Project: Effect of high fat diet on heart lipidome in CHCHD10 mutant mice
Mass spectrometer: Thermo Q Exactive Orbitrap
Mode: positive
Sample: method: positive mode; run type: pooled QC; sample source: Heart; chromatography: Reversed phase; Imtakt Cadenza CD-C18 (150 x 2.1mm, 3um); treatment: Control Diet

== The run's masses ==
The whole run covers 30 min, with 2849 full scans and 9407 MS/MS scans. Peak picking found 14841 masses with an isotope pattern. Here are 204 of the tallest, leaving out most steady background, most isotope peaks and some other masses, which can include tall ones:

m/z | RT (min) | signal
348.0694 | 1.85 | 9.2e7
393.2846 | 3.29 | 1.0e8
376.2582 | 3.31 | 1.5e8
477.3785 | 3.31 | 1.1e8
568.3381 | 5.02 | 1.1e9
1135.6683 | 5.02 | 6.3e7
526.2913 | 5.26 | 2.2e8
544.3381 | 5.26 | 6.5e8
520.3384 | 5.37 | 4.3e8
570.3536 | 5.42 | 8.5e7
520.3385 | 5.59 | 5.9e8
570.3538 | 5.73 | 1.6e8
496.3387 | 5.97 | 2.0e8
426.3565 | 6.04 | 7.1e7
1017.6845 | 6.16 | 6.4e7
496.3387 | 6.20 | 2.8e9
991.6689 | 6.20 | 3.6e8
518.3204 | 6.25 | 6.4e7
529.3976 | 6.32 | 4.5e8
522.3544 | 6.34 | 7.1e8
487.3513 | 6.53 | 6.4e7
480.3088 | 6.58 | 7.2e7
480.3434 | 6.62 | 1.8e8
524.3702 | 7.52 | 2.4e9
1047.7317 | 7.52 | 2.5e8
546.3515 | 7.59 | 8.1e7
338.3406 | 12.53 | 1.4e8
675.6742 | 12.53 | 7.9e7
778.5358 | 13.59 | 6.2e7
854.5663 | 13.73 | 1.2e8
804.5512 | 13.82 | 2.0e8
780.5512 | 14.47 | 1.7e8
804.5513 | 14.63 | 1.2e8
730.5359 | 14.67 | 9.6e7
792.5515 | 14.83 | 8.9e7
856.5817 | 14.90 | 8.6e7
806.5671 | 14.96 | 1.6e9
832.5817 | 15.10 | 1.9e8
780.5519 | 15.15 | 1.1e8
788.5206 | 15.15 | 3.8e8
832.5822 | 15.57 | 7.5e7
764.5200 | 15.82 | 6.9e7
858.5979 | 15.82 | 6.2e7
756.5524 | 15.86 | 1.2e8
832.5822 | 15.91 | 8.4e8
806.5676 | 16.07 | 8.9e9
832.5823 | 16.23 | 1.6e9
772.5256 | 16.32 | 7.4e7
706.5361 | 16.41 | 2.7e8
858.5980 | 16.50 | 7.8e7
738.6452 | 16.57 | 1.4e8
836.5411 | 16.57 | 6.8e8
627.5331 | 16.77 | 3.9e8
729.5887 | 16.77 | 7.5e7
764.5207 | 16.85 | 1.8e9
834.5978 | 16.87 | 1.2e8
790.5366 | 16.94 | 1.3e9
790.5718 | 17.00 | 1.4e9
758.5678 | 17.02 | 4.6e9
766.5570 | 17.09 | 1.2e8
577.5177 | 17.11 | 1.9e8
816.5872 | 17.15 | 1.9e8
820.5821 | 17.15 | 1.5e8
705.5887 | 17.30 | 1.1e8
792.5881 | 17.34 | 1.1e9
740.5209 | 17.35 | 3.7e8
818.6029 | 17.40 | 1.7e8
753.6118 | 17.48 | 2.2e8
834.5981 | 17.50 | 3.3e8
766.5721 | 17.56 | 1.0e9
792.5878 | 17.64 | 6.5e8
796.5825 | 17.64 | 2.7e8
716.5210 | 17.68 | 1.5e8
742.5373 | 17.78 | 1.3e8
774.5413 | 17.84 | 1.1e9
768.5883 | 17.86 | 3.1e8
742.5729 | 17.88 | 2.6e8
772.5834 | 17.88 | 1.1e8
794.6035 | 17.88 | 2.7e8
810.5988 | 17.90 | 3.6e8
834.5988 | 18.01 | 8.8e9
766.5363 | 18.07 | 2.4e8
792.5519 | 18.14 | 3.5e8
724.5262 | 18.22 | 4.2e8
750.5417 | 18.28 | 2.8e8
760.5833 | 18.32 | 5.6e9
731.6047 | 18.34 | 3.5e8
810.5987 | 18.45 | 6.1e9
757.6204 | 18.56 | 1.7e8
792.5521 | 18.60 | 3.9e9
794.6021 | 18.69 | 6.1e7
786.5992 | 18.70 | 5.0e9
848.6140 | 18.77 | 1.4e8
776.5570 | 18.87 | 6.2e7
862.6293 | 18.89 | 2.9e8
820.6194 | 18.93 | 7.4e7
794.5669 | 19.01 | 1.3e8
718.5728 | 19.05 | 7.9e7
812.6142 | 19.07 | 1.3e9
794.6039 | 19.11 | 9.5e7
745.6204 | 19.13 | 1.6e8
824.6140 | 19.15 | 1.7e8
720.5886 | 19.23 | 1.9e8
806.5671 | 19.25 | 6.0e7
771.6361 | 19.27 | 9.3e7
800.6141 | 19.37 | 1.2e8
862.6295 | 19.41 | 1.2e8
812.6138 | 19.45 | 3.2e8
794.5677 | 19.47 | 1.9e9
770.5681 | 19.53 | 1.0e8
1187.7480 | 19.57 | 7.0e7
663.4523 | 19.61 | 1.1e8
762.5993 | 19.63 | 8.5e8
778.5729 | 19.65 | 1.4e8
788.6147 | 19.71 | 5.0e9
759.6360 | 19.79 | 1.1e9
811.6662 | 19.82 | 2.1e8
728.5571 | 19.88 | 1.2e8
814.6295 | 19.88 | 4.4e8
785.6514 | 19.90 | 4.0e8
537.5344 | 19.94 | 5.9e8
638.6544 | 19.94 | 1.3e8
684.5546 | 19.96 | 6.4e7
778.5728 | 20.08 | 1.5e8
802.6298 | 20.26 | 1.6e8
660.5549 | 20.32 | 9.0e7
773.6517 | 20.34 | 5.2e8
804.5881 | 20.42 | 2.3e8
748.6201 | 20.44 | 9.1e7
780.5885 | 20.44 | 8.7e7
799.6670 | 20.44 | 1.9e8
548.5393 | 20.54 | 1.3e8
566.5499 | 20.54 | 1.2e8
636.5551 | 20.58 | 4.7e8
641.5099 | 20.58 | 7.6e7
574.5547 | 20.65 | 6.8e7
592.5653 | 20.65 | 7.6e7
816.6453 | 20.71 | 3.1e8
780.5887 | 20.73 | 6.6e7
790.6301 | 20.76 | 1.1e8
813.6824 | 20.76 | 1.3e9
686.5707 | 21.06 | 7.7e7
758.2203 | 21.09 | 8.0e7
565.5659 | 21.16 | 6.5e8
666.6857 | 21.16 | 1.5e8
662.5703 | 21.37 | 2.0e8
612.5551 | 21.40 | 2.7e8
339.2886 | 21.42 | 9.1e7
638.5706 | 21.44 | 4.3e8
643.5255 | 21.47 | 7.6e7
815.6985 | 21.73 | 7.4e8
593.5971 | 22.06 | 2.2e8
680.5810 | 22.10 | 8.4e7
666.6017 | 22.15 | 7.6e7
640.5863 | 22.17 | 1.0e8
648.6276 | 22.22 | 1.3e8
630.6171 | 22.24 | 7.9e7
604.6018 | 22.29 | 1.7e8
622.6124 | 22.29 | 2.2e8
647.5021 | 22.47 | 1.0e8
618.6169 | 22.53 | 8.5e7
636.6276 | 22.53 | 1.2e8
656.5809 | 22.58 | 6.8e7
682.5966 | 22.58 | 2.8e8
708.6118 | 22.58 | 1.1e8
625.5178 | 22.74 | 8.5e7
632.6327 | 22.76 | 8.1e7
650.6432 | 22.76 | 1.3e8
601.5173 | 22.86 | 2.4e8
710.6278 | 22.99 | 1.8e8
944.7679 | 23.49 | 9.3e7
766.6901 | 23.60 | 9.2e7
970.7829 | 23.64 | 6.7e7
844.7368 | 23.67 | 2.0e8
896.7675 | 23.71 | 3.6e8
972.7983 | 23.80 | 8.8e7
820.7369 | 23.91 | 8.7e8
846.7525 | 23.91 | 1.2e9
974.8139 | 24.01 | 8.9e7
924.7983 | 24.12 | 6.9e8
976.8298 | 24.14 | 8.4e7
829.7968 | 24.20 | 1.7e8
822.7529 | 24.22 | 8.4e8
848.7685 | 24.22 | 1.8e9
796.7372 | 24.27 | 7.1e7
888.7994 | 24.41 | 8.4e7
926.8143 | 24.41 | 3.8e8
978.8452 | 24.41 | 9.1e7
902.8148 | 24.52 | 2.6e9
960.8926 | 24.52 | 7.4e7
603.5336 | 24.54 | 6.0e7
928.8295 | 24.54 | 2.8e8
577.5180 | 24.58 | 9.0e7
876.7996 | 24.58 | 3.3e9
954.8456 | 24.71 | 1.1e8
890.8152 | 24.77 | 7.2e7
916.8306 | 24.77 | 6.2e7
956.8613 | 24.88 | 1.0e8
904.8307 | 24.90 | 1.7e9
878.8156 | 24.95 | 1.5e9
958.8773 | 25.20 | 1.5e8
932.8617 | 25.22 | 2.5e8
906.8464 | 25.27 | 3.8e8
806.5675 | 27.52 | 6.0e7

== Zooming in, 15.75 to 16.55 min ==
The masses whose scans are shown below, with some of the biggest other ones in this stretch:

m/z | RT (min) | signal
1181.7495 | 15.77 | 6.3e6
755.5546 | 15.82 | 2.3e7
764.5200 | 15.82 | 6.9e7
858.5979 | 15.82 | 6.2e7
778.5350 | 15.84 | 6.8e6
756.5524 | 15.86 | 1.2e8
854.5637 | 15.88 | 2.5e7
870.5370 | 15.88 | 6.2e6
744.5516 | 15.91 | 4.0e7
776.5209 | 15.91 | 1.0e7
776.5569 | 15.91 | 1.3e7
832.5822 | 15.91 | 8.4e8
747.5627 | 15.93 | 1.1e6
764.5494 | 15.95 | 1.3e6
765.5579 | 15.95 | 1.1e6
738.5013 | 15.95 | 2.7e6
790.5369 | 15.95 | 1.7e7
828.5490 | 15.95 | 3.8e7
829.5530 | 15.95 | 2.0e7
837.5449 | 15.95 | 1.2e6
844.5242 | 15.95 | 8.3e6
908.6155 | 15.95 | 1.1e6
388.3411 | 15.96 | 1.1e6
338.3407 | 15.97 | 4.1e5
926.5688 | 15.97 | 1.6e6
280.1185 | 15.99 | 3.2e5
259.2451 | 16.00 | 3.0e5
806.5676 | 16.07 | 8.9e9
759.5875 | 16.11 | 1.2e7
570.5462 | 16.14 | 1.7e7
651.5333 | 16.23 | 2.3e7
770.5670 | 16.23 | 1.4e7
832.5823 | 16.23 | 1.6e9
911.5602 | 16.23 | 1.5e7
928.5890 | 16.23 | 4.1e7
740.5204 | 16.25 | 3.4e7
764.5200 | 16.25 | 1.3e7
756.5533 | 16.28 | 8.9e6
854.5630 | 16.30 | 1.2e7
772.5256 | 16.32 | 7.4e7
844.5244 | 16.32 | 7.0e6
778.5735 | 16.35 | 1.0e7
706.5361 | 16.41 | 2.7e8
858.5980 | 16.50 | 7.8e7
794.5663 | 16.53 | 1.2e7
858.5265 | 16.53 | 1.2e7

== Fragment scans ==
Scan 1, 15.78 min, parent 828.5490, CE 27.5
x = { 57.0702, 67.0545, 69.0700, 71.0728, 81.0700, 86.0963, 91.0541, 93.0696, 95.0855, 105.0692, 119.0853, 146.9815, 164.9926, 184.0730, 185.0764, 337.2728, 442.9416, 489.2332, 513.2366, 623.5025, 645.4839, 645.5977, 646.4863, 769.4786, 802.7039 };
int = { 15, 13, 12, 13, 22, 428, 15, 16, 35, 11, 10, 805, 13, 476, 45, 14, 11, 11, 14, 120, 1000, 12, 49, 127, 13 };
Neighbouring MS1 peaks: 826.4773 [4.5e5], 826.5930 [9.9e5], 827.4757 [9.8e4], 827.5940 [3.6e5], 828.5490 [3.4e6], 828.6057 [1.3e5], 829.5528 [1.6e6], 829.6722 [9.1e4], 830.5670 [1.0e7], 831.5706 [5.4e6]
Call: C46H80NNaO8P+; most likely C46H80NO8P as [M+Na]+. No structure assigned. Confidence 0.83. Class: Glycerophospholipids.
Peak assignments: 769.4786 C43H71NaO8P+ (C3H9N lost); 146.9815 C2H5NaO4P+; 86.0963 C5H12N+

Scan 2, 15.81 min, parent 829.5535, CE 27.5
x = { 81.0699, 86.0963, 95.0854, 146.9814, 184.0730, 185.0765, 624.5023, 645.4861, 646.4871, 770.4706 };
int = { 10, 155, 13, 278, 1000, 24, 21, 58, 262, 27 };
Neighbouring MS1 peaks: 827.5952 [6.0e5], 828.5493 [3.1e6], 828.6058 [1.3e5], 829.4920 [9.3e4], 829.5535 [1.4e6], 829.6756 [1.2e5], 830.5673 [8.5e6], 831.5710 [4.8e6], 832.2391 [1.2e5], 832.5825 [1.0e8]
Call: Tentative composition C46H80NNaO8P+. Confidence 0.83. Class: Glycerophospholipids. What was isolated is the M+1 isotope of that ion.

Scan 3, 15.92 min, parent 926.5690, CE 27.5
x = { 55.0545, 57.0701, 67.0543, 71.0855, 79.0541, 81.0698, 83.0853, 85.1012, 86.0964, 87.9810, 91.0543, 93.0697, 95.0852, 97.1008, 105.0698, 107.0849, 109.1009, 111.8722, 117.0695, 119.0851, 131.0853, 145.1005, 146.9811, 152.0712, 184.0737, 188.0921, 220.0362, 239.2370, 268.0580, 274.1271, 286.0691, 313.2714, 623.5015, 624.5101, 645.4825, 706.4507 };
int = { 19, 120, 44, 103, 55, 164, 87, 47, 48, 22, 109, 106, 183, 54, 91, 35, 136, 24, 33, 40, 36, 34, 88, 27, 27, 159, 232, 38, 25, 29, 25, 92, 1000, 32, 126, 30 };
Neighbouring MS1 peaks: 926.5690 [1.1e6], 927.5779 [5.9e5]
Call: C49H85NO13P+; most likely C49H84NO13P as [M+H]+. No structure assigned. Confidence 0.92.
Peak assignments: 645.4825 C36H70O7P+; 220.0362 C7H11NO5P+; 188.0921 C8H14NO4+; 119.0851 C9H11+; 109.1009 C8H13+; 105.0698 C8H9+; 97.1008 C7H13+; 95.0852 C7H11+; 93.0697 C7H9+; 91.0543 C7H7+; 86.0964 C5H12N+; 85.1012 C6H13+; 83.0853 C6H11+; 81.0698 C6H9+; 79.0541 C6H7+; 71.0855 C5H11+; 67.0543 C5H7+; 57.0701 C4H9+
Candidates for C49H84NO13P [M+H]+, with the chance of each: CCC=CCC=CCC=CCC=CCC=CCC=CCCC(=O)OC(COC(=O)CCCCCCCCCCCCCCC)COP(=O)(O)OCCNCC1(O)OCC(O)C(O)C1O 0.47; not listed 0.53

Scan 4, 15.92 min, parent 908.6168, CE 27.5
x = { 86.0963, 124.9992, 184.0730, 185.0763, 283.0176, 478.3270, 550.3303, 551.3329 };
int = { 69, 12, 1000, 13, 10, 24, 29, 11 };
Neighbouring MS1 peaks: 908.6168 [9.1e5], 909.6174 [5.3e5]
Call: [M+H]+ of PC 46:11, C54H86NO8P (rule-based lipid annotation). Sum composition; the individual chains are not resolved.
Peak assignments: 86.0963 C5H12N+

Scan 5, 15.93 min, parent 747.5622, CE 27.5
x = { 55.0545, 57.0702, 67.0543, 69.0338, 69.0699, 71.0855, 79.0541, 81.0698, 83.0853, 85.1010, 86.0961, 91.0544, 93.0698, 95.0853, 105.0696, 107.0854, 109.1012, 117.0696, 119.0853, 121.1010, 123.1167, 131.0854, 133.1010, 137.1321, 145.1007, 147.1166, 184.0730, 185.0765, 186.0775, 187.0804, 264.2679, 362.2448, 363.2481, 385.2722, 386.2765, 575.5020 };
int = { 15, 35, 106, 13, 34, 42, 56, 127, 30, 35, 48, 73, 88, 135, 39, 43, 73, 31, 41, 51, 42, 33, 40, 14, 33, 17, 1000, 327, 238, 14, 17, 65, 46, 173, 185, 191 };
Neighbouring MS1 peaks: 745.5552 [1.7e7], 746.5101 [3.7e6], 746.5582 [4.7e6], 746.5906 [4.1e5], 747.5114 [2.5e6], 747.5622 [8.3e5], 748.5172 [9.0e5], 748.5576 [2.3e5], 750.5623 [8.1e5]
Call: Tentatively the lipid PC 32:2 (C40H76NO8P, [M+NH4]+). Confidence 0.57. The spectrum may be mixed.
Peak assignments: 575.5020 C37H67O4+; 362.2448 C18H37NO4P+; 123.1167 C9H15+; 121.1010 C9H13+; 119.0853 C9H11+; 109.1012 C8H13+; 107.0854 C8H11+; 95.0853 C7H11+; 93.0698 C7H9+; 91.0544 C7H7+; 86.0961 C5H12N+; 81.0698 C6H9+; 79.0541 C6H7+; 71.0855 C5H11+; 67.0543 C5H7+

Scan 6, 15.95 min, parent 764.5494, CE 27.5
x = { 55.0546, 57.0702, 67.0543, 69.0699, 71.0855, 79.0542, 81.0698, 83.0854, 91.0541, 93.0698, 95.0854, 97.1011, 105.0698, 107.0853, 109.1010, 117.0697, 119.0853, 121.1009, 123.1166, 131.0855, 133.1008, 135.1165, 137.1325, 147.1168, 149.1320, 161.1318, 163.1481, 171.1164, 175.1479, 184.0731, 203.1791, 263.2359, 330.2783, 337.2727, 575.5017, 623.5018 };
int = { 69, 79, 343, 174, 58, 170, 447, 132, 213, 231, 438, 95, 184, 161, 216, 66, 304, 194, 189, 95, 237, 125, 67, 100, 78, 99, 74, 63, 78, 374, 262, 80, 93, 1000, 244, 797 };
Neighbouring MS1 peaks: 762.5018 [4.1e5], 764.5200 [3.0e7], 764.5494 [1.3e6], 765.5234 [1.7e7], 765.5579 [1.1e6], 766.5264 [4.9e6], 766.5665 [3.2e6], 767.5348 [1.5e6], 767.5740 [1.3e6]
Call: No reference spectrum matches. Formula: undetermined. Fragments with one fitting formula: 171.1164 C13H15+, 163.1481 C12H19+, 161.1318 C12H17+, 149.1320 C11H17+, 147.1168 C11H15+, 137.1325 C10H17+, 135.1165 C10H15+, 133.1008 C10H13+, 131.0855 C10H11+, 123.1166 C9H15+, 121.1009 C9H13+, 119.0853 C9H11+, 117.0697 C9H9+, 109.1010 C8H13+, 107.0853 C8H11+, 105.0698 C8H9+, 97.1011 C7H13+, 95.0854 C7H11+, 93.0698 C7H9+, 91.0541 C7H7+, 83.0854 C6H11+, 81.0698 C6H9+, 79.0542 C6H7+, 71.0855 C5H11+, 69.0699 C5H9+, 67.0543 C5H7+, 57.0702 C4H9+, 55.0546 C4H7+. Commonly read as 91.0541 (benzyl or tropylium), though other structures fit. The spectrum may be mixed.

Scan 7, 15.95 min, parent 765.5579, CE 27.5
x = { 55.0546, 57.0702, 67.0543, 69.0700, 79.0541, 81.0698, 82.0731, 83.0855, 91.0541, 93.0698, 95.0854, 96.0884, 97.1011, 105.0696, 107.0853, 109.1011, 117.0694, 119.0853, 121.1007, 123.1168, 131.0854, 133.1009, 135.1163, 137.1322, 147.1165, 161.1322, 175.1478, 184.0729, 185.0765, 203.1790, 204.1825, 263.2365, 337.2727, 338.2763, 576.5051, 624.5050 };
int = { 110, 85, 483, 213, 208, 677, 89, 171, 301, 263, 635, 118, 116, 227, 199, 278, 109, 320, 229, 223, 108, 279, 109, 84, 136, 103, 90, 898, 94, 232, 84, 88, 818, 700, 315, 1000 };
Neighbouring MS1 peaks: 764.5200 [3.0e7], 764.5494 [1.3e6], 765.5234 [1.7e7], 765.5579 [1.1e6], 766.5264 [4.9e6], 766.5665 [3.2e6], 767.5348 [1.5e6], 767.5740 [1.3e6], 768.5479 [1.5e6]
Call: Tentative composition C44H79NO7P+. What was isolated is the M+1 isotope of that ion. Confidence 0.70. The spectrum may be mixed.

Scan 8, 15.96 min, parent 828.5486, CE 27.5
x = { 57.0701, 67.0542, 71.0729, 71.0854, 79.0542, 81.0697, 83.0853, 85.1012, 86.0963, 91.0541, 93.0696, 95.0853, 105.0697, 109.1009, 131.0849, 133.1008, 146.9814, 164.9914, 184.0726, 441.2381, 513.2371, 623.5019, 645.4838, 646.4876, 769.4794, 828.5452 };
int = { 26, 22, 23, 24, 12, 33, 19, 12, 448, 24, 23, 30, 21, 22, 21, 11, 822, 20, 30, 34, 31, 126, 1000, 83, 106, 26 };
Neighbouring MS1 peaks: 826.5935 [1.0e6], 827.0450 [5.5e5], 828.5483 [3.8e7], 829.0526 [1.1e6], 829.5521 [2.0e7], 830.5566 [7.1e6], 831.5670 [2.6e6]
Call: C46H80NNaO8P+; most likely C46H80NO8P as [M+Na]+. No structure assigned. Confidence 0.87.
Peak assignments: 828.5452 C46H80NNaO8P+ precursor; 769.4794 C43H71NaO8P+ (C3H9N lost); 146.9814 C2H5NaO4P+; 86.0963 C5H12N+

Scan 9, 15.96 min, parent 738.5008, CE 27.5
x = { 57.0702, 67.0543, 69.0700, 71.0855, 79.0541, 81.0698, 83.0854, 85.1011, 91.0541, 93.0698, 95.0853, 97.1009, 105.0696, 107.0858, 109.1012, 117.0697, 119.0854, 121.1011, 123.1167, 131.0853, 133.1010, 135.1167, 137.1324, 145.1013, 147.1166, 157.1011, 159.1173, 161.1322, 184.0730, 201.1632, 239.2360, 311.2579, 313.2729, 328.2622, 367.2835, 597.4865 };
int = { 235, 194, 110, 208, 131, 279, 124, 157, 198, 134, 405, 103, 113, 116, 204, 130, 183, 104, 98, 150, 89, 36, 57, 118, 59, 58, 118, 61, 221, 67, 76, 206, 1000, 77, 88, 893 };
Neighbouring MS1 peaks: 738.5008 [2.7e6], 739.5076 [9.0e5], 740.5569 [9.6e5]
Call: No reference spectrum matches. Formula: undetermined. Fragments with one fitting formula: 161.1322 C12H17+, 157.1011 C12H13+, 147.1166 C11H15+, 145.1013 C11H13+, 137.1324 C10H17+, 133.1010 C10H13+, 131.0853 C10H11+, 123.1167 C9H15+, 121.1011 C9H13+, 119.0854 C9H11+, 117.0697 C9H9+, 109.1012 C8H13+, 107.0858 C8H11+, 105.0696 C8H9+, 97.1009 C7H13+, 95.0853 C7H11+, 93.0698 C7H9+, 91.0541 C7H7+, 85.1011 C6H13+, 83.0854 C6H11+, 81.0698 C6H9+, 79.0541 C6H7+, 71.0855 C5H11+, 69.0700 C5H9+, 67.0543 C5H7+, 57.0702 C4H9+. Commonly read as 91.0541 (benzyl or tropylium), though other structures fit.

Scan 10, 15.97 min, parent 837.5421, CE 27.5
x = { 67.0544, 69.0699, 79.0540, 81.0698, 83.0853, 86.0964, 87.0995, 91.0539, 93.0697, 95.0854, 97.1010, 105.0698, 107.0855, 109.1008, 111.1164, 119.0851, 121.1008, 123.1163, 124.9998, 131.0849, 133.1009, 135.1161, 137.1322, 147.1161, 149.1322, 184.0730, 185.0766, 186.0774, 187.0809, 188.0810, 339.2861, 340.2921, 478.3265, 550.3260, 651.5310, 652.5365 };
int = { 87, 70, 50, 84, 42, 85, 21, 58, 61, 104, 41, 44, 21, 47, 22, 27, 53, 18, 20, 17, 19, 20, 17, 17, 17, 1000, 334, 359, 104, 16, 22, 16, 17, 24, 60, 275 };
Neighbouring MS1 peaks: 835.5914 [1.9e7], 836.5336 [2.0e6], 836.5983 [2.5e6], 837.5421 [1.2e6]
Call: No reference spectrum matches. Formula: undetermined. Fragments with one fitting formula: 121.1008 C9H13+, 95.0854 C7H11+, 93.0697 C7H9+, 91.0539 C7H7+, 86.0964 C5H12N+, 81.0698 C6H9+, 69.0699 C5H9+, 67.0544 C5H7+.

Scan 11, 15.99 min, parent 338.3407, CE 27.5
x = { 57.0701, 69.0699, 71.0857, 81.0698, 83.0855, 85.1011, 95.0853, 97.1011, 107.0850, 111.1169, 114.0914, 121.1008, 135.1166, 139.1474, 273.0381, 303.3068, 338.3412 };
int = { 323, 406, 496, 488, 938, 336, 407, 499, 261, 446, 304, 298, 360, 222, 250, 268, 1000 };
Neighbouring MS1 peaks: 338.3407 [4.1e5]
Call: [M+H]+ of C22H43NO. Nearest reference: FA 22:1 amide; the fit is partial. Double-bond position and branching are not determined.
Peak assignments: 338.3412 C22H44NO+ precursor; 135.1166 C10H15+; 121.1008 C9H13+; 114.0914 C6H12NO+; 111.1169 C8H15+; 107.0850 C8H11+; 97.1011 C7H13+; 95.0853 C7H11+; 85.1011 C6H13+; 83.0855 C6H11+; 81.0698 C6H9+; 71.0857 C5H11+; 69.0699 C5H9+; 57.0701 C4H9+

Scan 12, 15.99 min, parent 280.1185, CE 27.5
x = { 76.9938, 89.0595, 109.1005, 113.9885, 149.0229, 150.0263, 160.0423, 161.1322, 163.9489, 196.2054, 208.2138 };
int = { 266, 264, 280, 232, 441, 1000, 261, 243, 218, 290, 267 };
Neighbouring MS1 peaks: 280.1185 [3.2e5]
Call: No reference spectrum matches. Formula: undetermined. Fragments with one fitting formula: 109.1005 C8H13+, 89.0595 C4H9O2+. Commonly read as 89.0595 (polyethylene glycol unit), though other structures fit.

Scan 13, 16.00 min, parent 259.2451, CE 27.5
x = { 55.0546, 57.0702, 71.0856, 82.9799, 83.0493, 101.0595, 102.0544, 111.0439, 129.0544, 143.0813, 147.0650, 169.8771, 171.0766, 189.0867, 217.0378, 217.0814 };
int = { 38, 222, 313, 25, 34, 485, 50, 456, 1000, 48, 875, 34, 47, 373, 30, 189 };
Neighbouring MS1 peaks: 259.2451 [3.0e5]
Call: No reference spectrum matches. Formula: undetermined. Fragments with one fitting formula: 71.0856 C5H11+, 57.0702 C4H9+.

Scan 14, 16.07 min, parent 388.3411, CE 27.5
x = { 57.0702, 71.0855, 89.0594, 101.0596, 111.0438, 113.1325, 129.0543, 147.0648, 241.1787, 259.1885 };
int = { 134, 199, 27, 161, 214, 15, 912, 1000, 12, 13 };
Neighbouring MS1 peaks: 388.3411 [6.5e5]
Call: Ion formula C22H46NO4+; adduct and structure open. Confidence 1.00.
Peak assignments: 147.0648 C6H11O4+; 129.0543 C6H9O3+; 111.0438 C6H7O2+; 101.0596 C5H9O2+; 71.0855 C5H11+; 57.0702 C4H9+

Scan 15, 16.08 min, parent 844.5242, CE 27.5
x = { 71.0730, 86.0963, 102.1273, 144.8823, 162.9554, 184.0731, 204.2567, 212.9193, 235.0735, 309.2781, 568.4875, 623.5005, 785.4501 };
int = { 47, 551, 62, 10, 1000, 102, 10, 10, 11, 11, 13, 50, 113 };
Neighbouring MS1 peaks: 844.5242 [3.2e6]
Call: This mass peaks at the same time as that of scan 1, and together they fit one molecule, C46H80NO8P, as [M+Na]+ there and [M+K]+ here. From this scan alone: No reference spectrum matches. Formula: undetermined. Precursor loses C3H9N to 785.4501. Fragments with one fitting formula: 102.1273 C6H16N+, 86.0963 C5H12N+.

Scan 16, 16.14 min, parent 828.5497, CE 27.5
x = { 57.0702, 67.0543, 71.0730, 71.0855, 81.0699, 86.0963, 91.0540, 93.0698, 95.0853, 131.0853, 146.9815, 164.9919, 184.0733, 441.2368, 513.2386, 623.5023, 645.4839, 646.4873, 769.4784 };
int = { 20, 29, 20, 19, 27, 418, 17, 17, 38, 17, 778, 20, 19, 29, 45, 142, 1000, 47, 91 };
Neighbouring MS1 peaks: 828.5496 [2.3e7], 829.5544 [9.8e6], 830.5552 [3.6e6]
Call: C46H80NNaO8P+; most likely C46H80NO8P as [M+Na]+. No structure assigned. Confidence 0.87.
Peak assignments: 769.4784 C43H71NaO8P+ (C3H9N lost); 513.2386 C27H39NaO6P+; 146.9815 C2H5NaO4P+; 86.0963 C5H12N+

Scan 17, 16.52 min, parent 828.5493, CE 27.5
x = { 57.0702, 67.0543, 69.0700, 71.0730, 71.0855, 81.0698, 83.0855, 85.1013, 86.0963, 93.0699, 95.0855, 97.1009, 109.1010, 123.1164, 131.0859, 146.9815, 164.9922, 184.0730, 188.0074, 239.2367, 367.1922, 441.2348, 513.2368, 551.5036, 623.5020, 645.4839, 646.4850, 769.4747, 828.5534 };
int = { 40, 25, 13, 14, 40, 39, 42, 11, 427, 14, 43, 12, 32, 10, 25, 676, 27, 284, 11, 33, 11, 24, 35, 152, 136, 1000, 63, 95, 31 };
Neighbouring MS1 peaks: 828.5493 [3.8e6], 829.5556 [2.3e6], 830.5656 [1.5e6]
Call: C46H80NNaO8P+; most likely C46H80NO8P as [M+Na]+. No structure assigned. Confidence 0.82. Class: Glycerophospholipids.
Peak assignments: 828.5534 C46H80NNaO8P+ precursor; 769.4747 C43H71NaO8P+ (C3H9N lost); 551.5036 C35H67O4+; 146.9815 C2H5NaO4P+; 95.0855 C7H11+; 86.0963 C5H12N+; 83.0855 C6H11+; 71.0855 C5H11+

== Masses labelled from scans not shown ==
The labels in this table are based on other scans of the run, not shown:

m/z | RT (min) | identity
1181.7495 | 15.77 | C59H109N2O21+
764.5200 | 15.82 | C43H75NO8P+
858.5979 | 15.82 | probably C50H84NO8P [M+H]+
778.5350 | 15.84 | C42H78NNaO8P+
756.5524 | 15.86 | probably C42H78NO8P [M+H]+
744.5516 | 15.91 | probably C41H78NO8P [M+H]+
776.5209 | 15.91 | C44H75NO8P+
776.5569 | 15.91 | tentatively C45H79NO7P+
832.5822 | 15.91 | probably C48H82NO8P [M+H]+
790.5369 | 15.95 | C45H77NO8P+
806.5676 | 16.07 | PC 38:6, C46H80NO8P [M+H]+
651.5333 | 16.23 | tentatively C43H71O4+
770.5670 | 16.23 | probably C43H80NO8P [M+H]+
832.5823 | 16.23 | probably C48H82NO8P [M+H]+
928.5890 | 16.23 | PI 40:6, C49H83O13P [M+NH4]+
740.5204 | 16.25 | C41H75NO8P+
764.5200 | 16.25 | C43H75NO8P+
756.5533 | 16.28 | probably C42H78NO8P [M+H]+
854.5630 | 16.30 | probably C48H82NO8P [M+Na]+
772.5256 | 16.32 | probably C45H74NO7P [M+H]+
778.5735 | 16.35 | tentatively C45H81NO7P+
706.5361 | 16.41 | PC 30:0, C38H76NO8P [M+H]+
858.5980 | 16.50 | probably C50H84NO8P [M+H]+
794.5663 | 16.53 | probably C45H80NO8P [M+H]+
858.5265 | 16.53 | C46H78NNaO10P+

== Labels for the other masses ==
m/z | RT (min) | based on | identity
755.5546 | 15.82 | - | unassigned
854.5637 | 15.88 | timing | probably [M+Na]+ of the molecule that gives 832.5822 (C48H82NO8P)
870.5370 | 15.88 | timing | probably [M+K]+ of the molecule that gives 832.5822 (C48H82NO8P)
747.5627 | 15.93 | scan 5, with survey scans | probably an isotope peak of 744.5516, and not the ion that its scan alone suggests
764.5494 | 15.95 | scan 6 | unassigned
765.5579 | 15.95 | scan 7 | perhaps an isotope peak of C44H79NO7P+
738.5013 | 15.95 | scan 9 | unassigned
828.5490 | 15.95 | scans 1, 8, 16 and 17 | probably C46H80NO8P [M+Na]+
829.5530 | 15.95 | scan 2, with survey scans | probably an isotope peak of 828.5490
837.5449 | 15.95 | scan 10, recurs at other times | unassigned (perhaps background, or a peak's tail)
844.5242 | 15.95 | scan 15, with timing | probably [M+K]+ of the molecule that gives 828.5490 (C46H80NO8P)
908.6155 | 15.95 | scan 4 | PC 46:11, C54H86NO8P [M+H]+
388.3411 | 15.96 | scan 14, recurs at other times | C22H46NO4+ (perhaps background, or a peak's tail)
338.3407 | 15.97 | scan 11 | tentatively FA 22:1 amide or an isomer, C22H43NO [M+H]+, usually a lab contaminant
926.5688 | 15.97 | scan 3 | probably C49H84NO13P [M+H]+
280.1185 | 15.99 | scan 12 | unassigned
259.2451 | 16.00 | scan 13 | unassigned
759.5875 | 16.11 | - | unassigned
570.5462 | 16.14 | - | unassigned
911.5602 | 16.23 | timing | probably [M+H]+ of the molecule that gives 928.5890 (PI 40:6)
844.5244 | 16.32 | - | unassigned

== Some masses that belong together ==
- At 15.91 min, 3 masses probably come from one molecule, C48H82NO8P: 832.5822 [M+H]+, 854.5637 [M+Na]+ and 870.5370 [M+K]+.
- At 15.95 min, 2 masses probably come from one molecule, C46H80NO8P: 828.5490 [M+Na]+ and 844.5242 [M+K]+.
- At 16.23 min, 2 masses probably come from one molecule, PI 40:6 (C49H83O13P): 928.5890 [M+NH4]+ and 911.5602 [M+H]+.